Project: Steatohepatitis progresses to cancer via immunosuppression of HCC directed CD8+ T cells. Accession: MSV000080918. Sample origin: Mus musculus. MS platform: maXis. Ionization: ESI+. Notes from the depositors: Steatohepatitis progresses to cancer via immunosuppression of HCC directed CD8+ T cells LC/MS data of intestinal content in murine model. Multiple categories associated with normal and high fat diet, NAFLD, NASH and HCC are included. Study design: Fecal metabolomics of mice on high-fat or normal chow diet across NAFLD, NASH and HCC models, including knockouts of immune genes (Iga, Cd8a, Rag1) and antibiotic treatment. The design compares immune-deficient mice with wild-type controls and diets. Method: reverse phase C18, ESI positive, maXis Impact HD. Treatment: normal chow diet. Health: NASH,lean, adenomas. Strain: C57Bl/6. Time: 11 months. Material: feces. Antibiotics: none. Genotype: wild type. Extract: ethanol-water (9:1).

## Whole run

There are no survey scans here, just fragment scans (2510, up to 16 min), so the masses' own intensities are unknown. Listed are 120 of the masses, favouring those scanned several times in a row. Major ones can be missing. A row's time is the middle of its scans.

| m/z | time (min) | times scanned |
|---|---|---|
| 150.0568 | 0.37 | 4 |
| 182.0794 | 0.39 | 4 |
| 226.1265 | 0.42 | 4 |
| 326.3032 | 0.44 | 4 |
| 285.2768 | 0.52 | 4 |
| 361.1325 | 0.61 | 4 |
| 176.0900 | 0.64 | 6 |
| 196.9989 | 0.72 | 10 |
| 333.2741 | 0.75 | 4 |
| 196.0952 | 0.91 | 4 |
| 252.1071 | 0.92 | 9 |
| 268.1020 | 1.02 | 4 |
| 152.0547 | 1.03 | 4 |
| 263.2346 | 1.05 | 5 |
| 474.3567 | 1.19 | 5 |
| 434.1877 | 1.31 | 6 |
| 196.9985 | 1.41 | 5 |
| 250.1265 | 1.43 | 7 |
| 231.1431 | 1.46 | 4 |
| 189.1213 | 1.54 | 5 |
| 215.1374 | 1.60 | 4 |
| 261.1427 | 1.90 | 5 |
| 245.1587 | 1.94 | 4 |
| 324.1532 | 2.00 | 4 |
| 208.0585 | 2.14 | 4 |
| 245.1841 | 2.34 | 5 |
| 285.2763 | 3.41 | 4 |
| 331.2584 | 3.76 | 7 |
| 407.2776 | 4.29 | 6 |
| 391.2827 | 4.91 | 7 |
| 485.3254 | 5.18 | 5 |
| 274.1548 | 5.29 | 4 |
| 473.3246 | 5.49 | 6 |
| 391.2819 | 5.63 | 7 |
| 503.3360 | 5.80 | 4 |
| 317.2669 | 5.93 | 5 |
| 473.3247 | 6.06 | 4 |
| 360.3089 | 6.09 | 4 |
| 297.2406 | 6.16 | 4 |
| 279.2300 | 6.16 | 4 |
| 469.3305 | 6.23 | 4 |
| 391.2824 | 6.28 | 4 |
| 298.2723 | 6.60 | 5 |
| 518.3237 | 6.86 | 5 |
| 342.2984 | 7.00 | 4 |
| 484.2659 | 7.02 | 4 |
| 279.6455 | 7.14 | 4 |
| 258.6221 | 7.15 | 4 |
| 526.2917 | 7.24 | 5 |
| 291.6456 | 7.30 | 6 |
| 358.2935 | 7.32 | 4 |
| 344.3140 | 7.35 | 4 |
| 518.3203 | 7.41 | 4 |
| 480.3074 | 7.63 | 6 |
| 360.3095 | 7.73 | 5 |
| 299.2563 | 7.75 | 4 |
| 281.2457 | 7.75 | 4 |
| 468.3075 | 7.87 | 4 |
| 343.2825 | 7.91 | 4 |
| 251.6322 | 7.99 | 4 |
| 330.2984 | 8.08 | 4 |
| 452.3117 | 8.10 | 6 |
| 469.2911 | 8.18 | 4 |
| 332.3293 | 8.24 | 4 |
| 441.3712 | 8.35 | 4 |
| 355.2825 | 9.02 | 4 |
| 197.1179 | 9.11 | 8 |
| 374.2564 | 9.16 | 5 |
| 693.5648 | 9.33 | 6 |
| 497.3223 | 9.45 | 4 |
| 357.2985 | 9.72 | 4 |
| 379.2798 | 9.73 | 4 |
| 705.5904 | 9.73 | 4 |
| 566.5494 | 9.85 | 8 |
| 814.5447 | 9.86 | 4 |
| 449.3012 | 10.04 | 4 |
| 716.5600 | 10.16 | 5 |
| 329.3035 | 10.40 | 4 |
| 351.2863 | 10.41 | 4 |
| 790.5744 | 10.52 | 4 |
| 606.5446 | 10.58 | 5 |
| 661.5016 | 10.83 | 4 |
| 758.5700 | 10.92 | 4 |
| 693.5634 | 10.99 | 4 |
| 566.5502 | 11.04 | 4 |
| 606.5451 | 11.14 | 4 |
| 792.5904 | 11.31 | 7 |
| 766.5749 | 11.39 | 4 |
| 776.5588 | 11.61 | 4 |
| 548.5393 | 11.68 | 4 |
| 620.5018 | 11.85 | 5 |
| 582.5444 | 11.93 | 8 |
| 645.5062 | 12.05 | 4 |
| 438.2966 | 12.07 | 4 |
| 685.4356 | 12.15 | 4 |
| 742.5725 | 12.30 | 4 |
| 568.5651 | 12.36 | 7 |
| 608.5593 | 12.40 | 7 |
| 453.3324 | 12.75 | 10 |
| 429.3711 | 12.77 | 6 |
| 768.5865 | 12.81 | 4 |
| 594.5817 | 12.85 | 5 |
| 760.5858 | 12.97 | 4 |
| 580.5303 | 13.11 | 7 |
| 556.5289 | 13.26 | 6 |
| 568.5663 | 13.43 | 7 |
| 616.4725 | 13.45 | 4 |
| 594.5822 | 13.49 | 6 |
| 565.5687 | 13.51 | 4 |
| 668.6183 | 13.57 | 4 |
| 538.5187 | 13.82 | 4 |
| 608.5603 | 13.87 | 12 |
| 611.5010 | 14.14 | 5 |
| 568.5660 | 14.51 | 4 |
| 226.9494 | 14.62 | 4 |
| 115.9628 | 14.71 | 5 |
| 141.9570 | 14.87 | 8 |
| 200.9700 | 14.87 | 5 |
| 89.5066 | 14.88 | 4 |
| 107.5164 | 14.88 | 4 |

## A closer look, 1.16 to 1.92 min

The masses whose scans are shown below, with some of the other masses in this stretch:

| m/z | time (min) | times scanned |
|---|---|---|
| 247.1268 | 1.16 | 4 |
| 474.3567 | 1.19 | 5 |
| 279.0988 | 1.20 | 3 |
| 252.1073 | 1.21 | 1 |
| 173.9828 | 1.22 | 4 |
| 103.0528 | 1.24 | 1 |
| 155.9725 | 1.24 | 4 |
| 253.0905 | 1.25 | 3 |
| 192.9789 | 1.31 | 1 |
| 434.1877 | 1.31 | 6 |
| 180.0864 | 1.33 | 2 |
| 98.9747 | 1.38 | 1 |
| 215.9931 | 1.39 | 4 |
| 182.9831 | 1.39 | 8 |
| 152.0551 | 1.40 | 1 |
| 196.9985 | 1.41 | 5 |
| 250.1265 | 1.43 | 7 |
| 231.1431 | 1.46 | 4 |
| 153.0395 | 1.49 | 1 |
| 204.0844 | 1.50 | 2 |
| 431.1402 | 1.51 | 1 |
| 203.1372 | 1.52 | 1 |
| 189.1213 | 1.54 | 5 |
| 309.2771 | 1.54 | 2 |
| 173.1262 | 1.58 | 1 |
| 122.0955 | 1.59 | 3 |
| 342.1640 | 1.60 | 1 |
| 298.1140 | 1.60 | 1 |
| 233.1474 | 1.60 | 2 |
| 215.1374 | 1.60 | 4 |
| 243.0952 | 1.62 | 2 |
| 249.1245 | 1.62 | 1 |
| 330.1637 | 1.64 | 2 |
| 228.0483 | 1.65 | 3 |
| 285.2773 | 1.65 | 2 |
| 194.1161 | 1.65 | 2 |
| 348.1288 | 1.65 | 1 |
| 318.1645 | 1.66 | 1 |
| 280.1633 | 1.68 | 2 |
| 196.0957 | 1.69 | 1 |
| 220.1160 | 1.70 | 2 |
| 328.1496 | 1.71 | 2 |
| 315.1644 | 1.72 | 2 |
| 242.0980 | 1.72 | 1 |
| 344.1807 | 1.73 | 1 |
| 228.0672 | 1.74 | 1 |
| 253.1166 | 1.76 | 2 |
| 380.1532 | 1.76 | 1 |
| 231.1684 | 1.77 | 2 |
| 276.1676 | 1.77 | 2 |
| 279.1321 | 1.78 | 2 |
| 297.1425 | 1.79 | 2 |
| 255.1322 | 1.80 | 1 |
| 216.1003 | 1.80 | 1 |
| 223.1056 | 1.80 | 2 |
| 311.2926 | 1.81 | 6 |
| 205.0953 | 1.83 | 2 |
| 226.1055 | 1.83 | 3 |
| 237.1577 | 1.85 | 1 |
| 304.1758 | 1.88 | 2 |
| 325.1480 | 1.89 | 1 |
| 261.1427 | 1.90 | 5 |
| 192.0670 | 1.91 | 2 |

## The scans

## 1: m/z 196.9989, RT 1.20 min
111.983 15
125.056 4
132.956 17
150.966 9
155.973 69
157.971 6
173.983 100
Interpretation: Reads as inorganic or metal-containing ion. (p = 0.80)

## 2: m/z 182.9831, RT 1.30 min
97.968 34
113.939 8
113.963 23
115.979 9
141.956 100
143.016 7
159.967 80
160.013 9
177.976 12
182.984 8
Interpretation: Reads as inorganic or metal-containing ion. (p = 0.80)

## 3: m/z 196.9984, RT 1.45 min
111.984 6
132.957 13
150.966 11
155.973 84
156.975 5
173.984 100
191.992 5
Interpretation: Reads as inorganic or metal-containing ion. (p = 0.80)

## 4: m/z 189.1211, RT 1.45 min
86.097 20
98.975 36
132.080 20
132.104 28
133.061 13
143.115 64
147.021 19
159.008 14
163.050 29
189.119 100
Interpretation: Losses from the precursor: CH2O2 to 143.115.

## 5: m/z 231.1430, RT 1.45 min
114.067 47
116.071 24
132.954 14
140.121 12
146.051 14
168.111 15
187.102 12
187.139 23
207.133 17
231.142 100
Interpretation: Fragments with one fitting formula: 116.071 C5H10NO2+.

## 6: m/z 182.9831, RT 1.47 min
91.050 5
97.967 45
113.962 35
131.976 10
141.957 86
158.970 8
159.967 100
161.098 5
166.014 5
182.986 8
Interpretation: Reads as inorganic or metal-containing ion. (p = 0.80)

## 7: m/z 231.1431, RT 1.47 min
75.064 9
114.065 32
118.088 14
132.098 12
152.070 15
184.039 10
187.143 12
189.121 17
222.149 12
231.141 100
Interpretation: Ranked ion formulas (unconfirmed): C9H19N4O3+, score 0.11.

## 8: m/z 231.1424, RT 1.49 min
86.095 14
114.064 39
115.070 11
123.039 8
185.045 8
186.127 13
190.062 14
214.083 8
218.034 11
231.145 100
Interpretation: Fragments with one fitting formula: 114.064 C4H8N3O+, 86.095 C5H12N+. Commonly read as 86.095 (leucine or isoleucine immonium), though other structures fit.

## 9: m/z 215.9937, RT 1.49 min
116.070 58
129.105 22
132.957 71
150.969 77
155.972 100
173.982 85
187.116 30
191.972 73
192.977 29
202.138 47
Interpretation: Reads as inorganic or metal-containing ion. A better scan would help confirm this. (p = 0.78)

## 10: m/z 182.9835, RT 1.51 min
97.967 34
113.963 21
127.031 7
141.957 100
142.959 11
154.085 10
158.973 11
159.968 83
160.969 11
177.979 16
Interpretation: Reads as inorganic or metal-containing ion. (p = 0.80)

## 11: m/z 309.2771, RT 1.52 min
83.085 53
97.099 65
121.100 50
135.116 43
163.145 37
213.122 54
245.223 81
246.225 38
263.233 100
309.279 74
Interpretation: Tentatively the lipid FA 18:2 ethyl ester (C20H36O2, [M+H]+). (p = 0.53).
Assigned peaks:
- 83.085: C6H11+
- 97.099: C7H13+
- 121.100: C9H13+
- 135.116: C10H15+
- 245.223: C18H29+
- 263.233: C18H31O+ loss of C2H6O
- 309.279: precursor

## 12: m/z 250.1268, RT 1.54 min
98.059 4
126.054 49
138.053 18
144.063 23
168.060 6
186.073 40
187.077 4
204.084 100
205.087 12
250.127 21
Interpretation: Tentatively CCOC1OC(CO)C(O)C(O)C1NC(C)=O (C10H19NO6, [M+H]+). (p = 0.61). Likely class: Organooxygen compounds.
Possible structures for C10H19NO6 [M+H]+ (probability):
- CCOC1OC(CO)C(O)C(O)C1NC(C)=O 0.61
- none of these 0.39
Assigned peaks:
- 98.059: C5H8NO+
- 126.054: C6H8NO2+
- 138.053: C7H8NO2+
- 144.063: C6H10NO3+
- 186.073: C8H12NO4+
- 204.084: C8H14NO5+ loss of C2H6O
- 250.127: precursor

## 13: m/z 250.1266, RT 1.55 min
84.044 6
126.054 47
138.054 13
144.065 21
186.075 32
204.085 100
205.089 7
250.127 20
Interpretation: Tentatively CCOC1OC(CO)C(O)C(O)C1NC(C)=O (C10H19NO6, [M+H]+). (p = 0.61). Likely class: Organooxygen compounds.
Possible structures for C10H19NO6 [M+H]+ (probability):
- CCOC1OC(CO)C(O)C(O)C1NC(C)=O 0.61
- none of these 0.39
Assigned peaks:
- 84.044: C4H6NO+
- 126.054: C6H8NO2+
- 138.054: C7H8NO2+
- 144.065: C6H10NO3+
- 186.075: C8H12NO4+
- 204.085: C8H14NO5+ loss of C2H6O
- 250.127: precursor

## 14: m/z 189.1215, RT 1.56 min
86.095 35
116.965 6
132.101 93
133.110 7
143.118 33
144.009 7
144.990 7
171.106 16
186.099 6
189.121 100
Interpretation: Tentatively Gly-Leu, CC(C)CC(NC(=O)CN)C(=O)O or a related isomer (C8H16N2O3, [M+H]+). (p = 0.58). Likely class: Carboxylic acids and derivatives.
Assigned peaks:
- 86.095: C5H12N+
- 132.101: C6H14NO2+ loss of C2H3NO
- 143.118: C7H15N2O+ loss of CH2O2
- 189.121: precursor

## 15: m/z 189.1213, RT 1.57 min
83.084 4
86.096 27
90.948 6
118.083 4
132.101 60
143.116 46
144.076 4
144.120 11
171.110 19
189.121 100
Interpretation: Likely Gly-Leu, CC(C)CC(NC(=O)CN)C(=O)O or a close isomer (C8H16N2O3, [M+H]+). (p = 0.75). Likely class: Carboxylic acids and derivatives. A better scan would help confirm this.
Assigned peaks:
- 83.084: C6H11+
- 86.096: C5H12N+
- 132.101: C6H14NO2+ loss of C2H3NO
- 143.116: C7H15N2O+ loss of CH2O2
- 189.121: precursor

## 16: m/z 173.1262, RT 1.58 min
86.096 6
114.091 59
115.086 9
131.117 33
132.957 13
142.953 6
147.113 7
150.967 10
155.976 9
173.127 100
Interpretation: Likely formula C8H16N2O2 ([M+H]+, ion C8H17N2O2+). A better scan would help confirm this. (p = 0.86).
Possible structures for C8H16N2O2 [M+H]+ (probability):
- N-(4-acetamidobutyl)acetamide, CC(=O)NCCCCNC(C)=O 0.11
- none of these 0.89
Assigned peaks:
- 86.096: C5H12N+ loss of C3H5NO2
- 114.091: C6H12NO+ loss of C2H5NO
- 115.086: C5H11N2O+ loss of C3H6O
- 131.117: C6H15N2O+ loss of C2H2O
- 173.127: precursor

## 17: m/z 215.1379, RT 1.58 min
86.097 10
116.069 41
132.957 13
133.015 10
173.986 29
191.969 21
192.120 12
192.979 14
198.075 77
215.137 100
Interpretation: Composition C10H19N2O3+; not identified further. A better scan would help confirm this.

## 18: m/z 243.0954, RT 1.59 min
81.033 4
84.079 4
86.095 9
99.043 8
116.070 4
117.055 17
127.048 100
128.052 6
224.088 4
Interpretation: [M+H]+ of C10H14N2O5, probably Thymidine, Cc1cn(C2CC(O)C(CO)O2)c(=O)[nH]c1=O. (p = 0.81). Likely class: Pyrimidine nucleosides.
Possible structures for C10H14N2O5 [M+H]+ (probability):
- Thymidine, Cc1cn(C2CC(O)C(CO)O2)c(=O)[nH]c1=O 0.81
- CC=C1C(=O)NC(=O)N1C1CC(O)C(CO)O1 0.04
- none of these 0.15
Assigned peaks:
- 81.033: C5H5O+
- 84.079: C5H10N+
- 86.095: C5H12N+
- 99.043: C5H7O2+
- 116.070: C5H10NO2+
- 117.055: C5H9O3+
- 127.048: C5H7N2O2+

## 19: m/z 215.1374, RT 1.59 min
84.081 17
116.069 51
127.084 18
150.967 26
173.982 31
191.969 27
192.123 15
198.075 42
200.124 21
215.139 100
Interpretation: Composition C10H19N2O3+; not identified further. A better scan would help confirm this.

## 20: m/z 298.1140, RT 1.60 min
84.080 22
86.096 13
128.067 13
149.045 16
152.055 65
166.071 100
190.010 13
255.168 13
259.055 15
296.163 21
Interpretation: Losses from the precursor: C5H8O4 to 166.071, C6H10O4 to 152.055. Fragments with one fitting formula: 86.096 C5H12N+, 84.080 C5H10N+. Commonly read as 84.080 (lysine or pipecolate immonium), though other structures fit.

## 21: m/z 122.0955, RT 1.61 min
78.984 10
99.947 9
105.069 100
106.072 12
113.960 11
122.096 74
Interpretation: Composition C8H12N+; not identified further. A better scan would help confirm this. (p = 0.98).
Assigned peaks:
- 105.069: C8H9+ loss of NH3
- 122.096: precursor

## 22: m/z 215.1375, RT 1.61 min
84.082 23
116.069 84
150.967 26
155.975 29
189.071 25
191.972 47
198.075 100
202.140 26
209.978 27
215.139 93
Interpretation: Composition C10H19N2O3+; not identified further. A better scan would help confirm this. Much of the strong signal is not assigned to this ion.

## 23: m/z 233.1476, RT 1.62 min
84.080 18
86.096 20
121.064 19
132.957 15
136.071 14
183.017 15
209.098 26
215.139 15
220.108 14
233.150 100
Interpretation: Composition C10H21N2O4+; not identified further. A better scan would help confirm this.

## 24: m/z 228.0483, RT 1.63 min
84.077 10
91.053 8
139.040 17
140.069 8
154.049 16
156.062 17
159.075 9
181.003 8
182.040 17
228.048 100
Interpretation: Composition C9H10NO6+; not identified further. A better scan would help confirm this.

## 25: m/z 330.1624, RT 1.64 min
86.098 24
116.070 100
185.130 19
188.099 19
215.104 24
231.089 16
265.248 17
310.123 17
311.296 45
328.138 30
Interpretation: Best ion formula, uncertain: C14H24N3O6+. A better scan would help confirm this. (p = 0.75).
Possible structures (probability):
- Asp-Pro-Val, CC(C)C(NC(=O)C1CCCN1C(=O)C(N)CC(=O)O)C(=O)O as [M+H]+ 0.22
- CCCC(NC(=O)C1CCCN1C(=O)C(N)CC(=O)O)C(=O)O as [M+H]+ (in silico) 0.03
- CC(C)C(NC(=O)C(CO)NC(=O)CCCC(N)C(=O)O)C(=O)O as [M+H-H2O]+ 0.03
- none of these 0.72
Assigned peaks:
- 116.070: C5H10NO2+

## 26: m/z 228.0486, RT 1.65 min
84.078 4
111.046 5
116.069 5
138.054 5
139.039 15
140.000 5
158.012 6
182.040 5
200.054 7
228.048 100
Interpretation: Composition C9H10NO6+; not identified further. A better scan would help confirm this.

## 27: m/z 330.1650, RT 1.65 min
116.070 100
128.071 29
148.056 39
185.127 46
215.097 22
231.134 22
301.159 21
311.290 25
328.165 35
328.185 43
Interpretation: Best ion formula, uncertain: C14H24N3O6+. A better scan would help confirm this. (p = 0.82).
Possible structures (probability):
- Asp-Pro-Val, CC(C)C(NC(=O)C1CCCN1C(=O)C(N)CC(=O)O)C(=O)O as [M+H]+ 0.22
- CCCC(NC(=O)C1CCCN1C(=O)C(N)CC(=O)O)C(=O)O as [M+H]+ (in silico) 0.03
- CC(C)C(NC(=O)C(CO)NC(=O)CCCC(N)C(=O)O)C(=O)O as [M+H-H2O]+ 0.03
- none of these 0.72
Assigned peaks:
- 116.070: C5H10NO2+
- 128.071: C6H10NO2+
- 185.127: C9H17N2O2+
- 231.134: C10H19N2O4+ loss of C4H5NO2

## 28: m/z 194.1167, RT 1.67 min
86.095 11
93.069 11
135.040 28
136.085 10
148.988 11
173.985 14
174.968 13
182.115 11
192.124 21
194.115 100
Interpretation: Best ion formula, uncertain: C11H16NO2+.

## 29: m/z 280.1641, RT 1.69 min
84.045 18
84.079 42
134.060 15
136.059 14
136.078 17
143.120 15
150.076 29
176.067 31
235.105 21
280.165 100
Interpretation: Likely formula C14H21N3O3 ([M+H]+, ion C14H22N3O3+). A better scan would help confirm this. (p = 0.75).
Assigned peaks:
- 84.045: C4H6NO+
- 84.079: C5H10N+
- 134.060: C8H8NO+
- 235.105: C12H15N2O3+ loss of C2H7N
- 280.165: precursor

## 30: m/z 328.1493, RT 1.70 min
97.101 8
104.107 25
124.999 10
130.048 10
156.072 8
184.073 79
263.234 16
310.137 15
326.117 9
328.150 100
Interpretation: Tentatively the lipid LPC 4:0 (C12H26NO7P, [M+H]+). A better scan would help confirm this. (p = 0.68).
Assigned peaks:
- 97.101: C7H13+
- 104.107: C5H14NO+
- 124.999: C2H6O4P+
- 130.048: C5H8NO3+
- 184.073: C5H15NO4P+
- 310.137: C12H25NO6P+ loss of H2O
- 328.150: precursor

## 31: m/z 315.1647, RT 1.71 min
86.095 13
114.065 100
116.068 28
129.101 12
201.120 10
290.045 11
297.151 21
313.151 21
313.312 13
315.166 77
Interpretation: Losses from the precursor: H2O to 297.151. Ranked ion formulas (unconfirmed): C13H23N4O5+, score 0.66. Top candidate: [M+H]+ of C13H22N4O5. Assuming C13H23N4O5+: peaks explained: 297.151 C13H21N4O4+, 201.120 C9H17N2O3+, 129.101 C6H13N2O+, 114.065 C4H8N3O+, 86.095 C5H12N+.

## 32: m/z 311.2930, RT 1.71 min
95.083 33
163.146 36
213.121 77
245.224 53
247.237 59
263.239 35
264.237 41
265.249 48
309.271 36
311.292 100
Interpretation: Losses from the precursor: C2H6O to 265.249.

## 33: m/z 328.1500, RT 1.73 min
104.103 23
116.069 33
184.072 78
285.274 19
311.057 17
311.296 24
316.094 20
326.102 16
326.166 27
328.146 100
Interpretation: Best ion formula, uncertain: C12H27NO7P+. A better scan would help confirm this.

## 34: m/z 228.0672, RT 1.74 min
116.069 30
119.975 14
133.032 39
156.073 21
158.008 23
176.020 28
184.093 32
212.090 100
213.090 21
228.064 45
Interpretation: Fragments with one fitting formula: 116.069 C5H10NO2+.

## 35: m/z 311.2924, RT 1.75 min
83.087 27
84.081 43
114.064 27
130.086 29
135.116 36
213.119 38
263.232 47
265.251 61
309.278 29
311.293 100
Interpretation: Losses from the precursor: C2H6O to 265.251. Fragments with one fitting formula: 84.081 C5H10N+. Commonly read as 84.081 (lysine or pipecolate immonium), though other structures fit.

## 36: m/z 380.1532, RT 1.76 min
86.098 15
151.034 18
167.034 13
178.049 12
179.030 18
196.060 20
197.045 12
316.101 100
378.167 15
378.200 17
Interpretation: No confident match or formula.

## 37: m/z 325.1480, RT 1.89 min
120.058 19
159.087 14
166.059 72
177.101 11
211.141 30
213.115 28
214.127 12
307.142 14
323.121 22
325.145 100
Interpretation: No confident match or formula.

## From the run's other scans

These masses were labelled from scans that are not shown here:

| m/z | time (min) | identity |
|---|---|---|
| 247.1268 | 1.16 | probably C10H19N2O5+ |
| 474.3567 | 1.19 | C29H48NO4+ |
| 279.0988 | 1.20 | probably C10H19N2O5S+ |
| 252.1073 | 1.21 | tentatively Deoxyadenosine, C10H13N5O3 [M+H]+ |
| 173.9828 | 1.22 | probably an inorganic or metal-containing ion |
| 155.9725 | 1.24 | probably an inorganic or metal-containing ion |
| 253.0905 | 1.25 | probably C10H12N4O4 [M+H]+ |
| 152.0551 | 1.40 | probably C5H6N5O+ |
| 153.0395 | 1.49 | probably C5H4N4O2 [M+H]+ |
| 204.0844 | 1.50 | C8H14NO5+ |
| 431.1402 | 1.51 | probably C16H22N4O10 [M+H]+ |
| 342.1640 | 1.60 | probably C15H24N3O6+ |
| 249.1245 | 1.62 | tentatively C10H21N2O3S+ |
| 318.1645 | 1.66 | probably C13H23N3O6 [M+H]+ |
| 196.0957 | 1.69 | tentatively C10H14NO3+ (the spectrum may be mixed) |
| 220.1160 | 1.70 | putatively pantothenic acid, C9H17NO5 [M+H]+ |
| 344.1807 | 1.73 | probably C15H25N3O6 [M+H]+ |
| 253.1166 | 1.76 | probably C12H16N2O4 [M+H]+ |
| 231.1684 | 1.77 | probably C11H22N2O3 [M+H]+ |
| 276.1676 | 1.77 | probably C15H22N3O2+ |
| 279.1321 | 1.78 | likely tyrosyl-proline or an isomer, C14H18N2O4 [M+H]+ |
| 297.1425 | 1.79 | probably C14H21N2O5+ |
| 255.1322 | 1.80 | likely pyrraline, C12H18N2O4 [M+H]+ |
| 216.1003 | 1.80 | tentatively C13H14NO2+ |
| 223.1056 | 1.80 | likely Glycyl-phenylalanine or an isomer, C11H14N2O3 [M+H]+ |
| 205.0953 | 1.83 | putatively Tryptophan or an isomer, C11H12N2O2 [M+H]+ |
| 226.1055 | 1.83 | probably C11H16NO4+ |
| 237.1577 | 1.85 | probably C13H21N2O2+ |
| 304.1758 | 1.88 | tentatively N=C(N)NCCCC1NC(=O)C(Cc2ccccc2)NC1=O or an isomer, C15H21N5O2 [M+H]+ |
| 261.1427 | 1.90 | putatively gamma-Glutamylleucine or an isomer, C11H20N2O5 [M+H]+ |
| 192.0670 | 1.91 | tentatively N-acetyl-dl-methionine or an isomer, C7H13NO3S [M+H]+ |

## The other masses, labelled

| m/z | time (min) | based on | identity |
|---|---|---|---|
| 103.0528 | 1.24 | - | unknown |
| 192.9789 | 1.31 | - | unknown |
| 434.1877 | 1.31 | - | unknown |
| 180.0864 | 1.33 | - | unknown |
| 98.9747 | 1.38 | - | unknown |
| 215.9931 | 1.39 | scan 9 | probably an inorganic or metal-containing ion |
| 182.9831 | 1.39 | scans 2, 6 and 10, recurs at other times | probably an inorganic or metal-containing ion (perhaps background, or a peak's tail) |
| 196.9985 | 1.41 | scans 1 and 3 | probably an inorganic or metal-containing ion |
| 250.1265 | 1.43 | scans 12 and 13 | tentatively CCOC1OC(CO)C(O)C(O)C1NC(C)=O, C10H19NO6 [M+H]+ |
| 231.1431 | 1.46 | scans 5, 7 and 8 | unknown |
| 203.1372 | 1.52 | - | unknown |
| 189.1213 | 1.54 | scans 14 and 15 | likely Gly-Leu or an isomer, C8H16N2O3 [M+H]+ |
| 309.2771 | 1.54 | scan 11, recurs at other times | tentatively FA 18:2 ethyl ester, C20H36O2 [M+H]+ (perhaps background, or a peak's tail) |
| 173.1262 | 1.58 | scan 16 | probably C8H16N2O2 [M+H]+ |
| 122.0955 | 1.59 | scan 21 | probably C8H12N+ |
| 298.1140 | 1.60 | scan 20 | unknown |
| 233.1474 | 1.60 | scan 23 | probably C10H21N2O4+ |
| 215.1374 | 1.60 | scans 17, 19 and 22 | probably C10H19N2O3+ |
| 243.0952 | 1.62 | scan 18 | likely Thymidine, C10H14N2O5 [M+H]+ |
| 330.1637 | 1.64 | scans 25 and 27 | tentatively C14H24N3O6+ |
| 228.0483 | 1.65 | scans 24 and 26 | probably C9H10NO6+ |
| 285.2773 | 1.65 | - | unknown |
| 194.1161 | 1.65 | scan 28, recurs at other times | tentatively C11H16NO2+ (perhaps background, or a peak's tail) |
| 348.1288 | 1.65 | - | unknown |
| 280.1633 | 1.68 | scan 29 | probably C14H21N3O3 [M+H]+ |
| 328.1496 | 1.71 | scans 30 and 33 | tentatively LPC 4:0, C12H26NO7P [M+H]+ |
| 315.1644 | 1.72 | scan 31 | unknown |
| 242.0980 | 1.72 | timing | probably [M+Na]+ of the molecule that gives 220.1160 (putatively pantothenic acid) |
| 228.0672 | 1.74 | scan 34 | unknown |
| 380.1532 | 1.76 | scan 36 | unknown |
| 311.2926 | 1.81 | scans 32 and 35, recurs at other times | unknown (perhaps background, or a peak's tail) |
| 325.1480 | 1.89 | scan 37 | unknown |

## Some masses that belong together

- At 1.70 min, 2 masses probably come from one molecule, putatively pantothenic acid (C9H17NO5): 220.1160 [M+H]+ and 242.0980 [M+Na]+.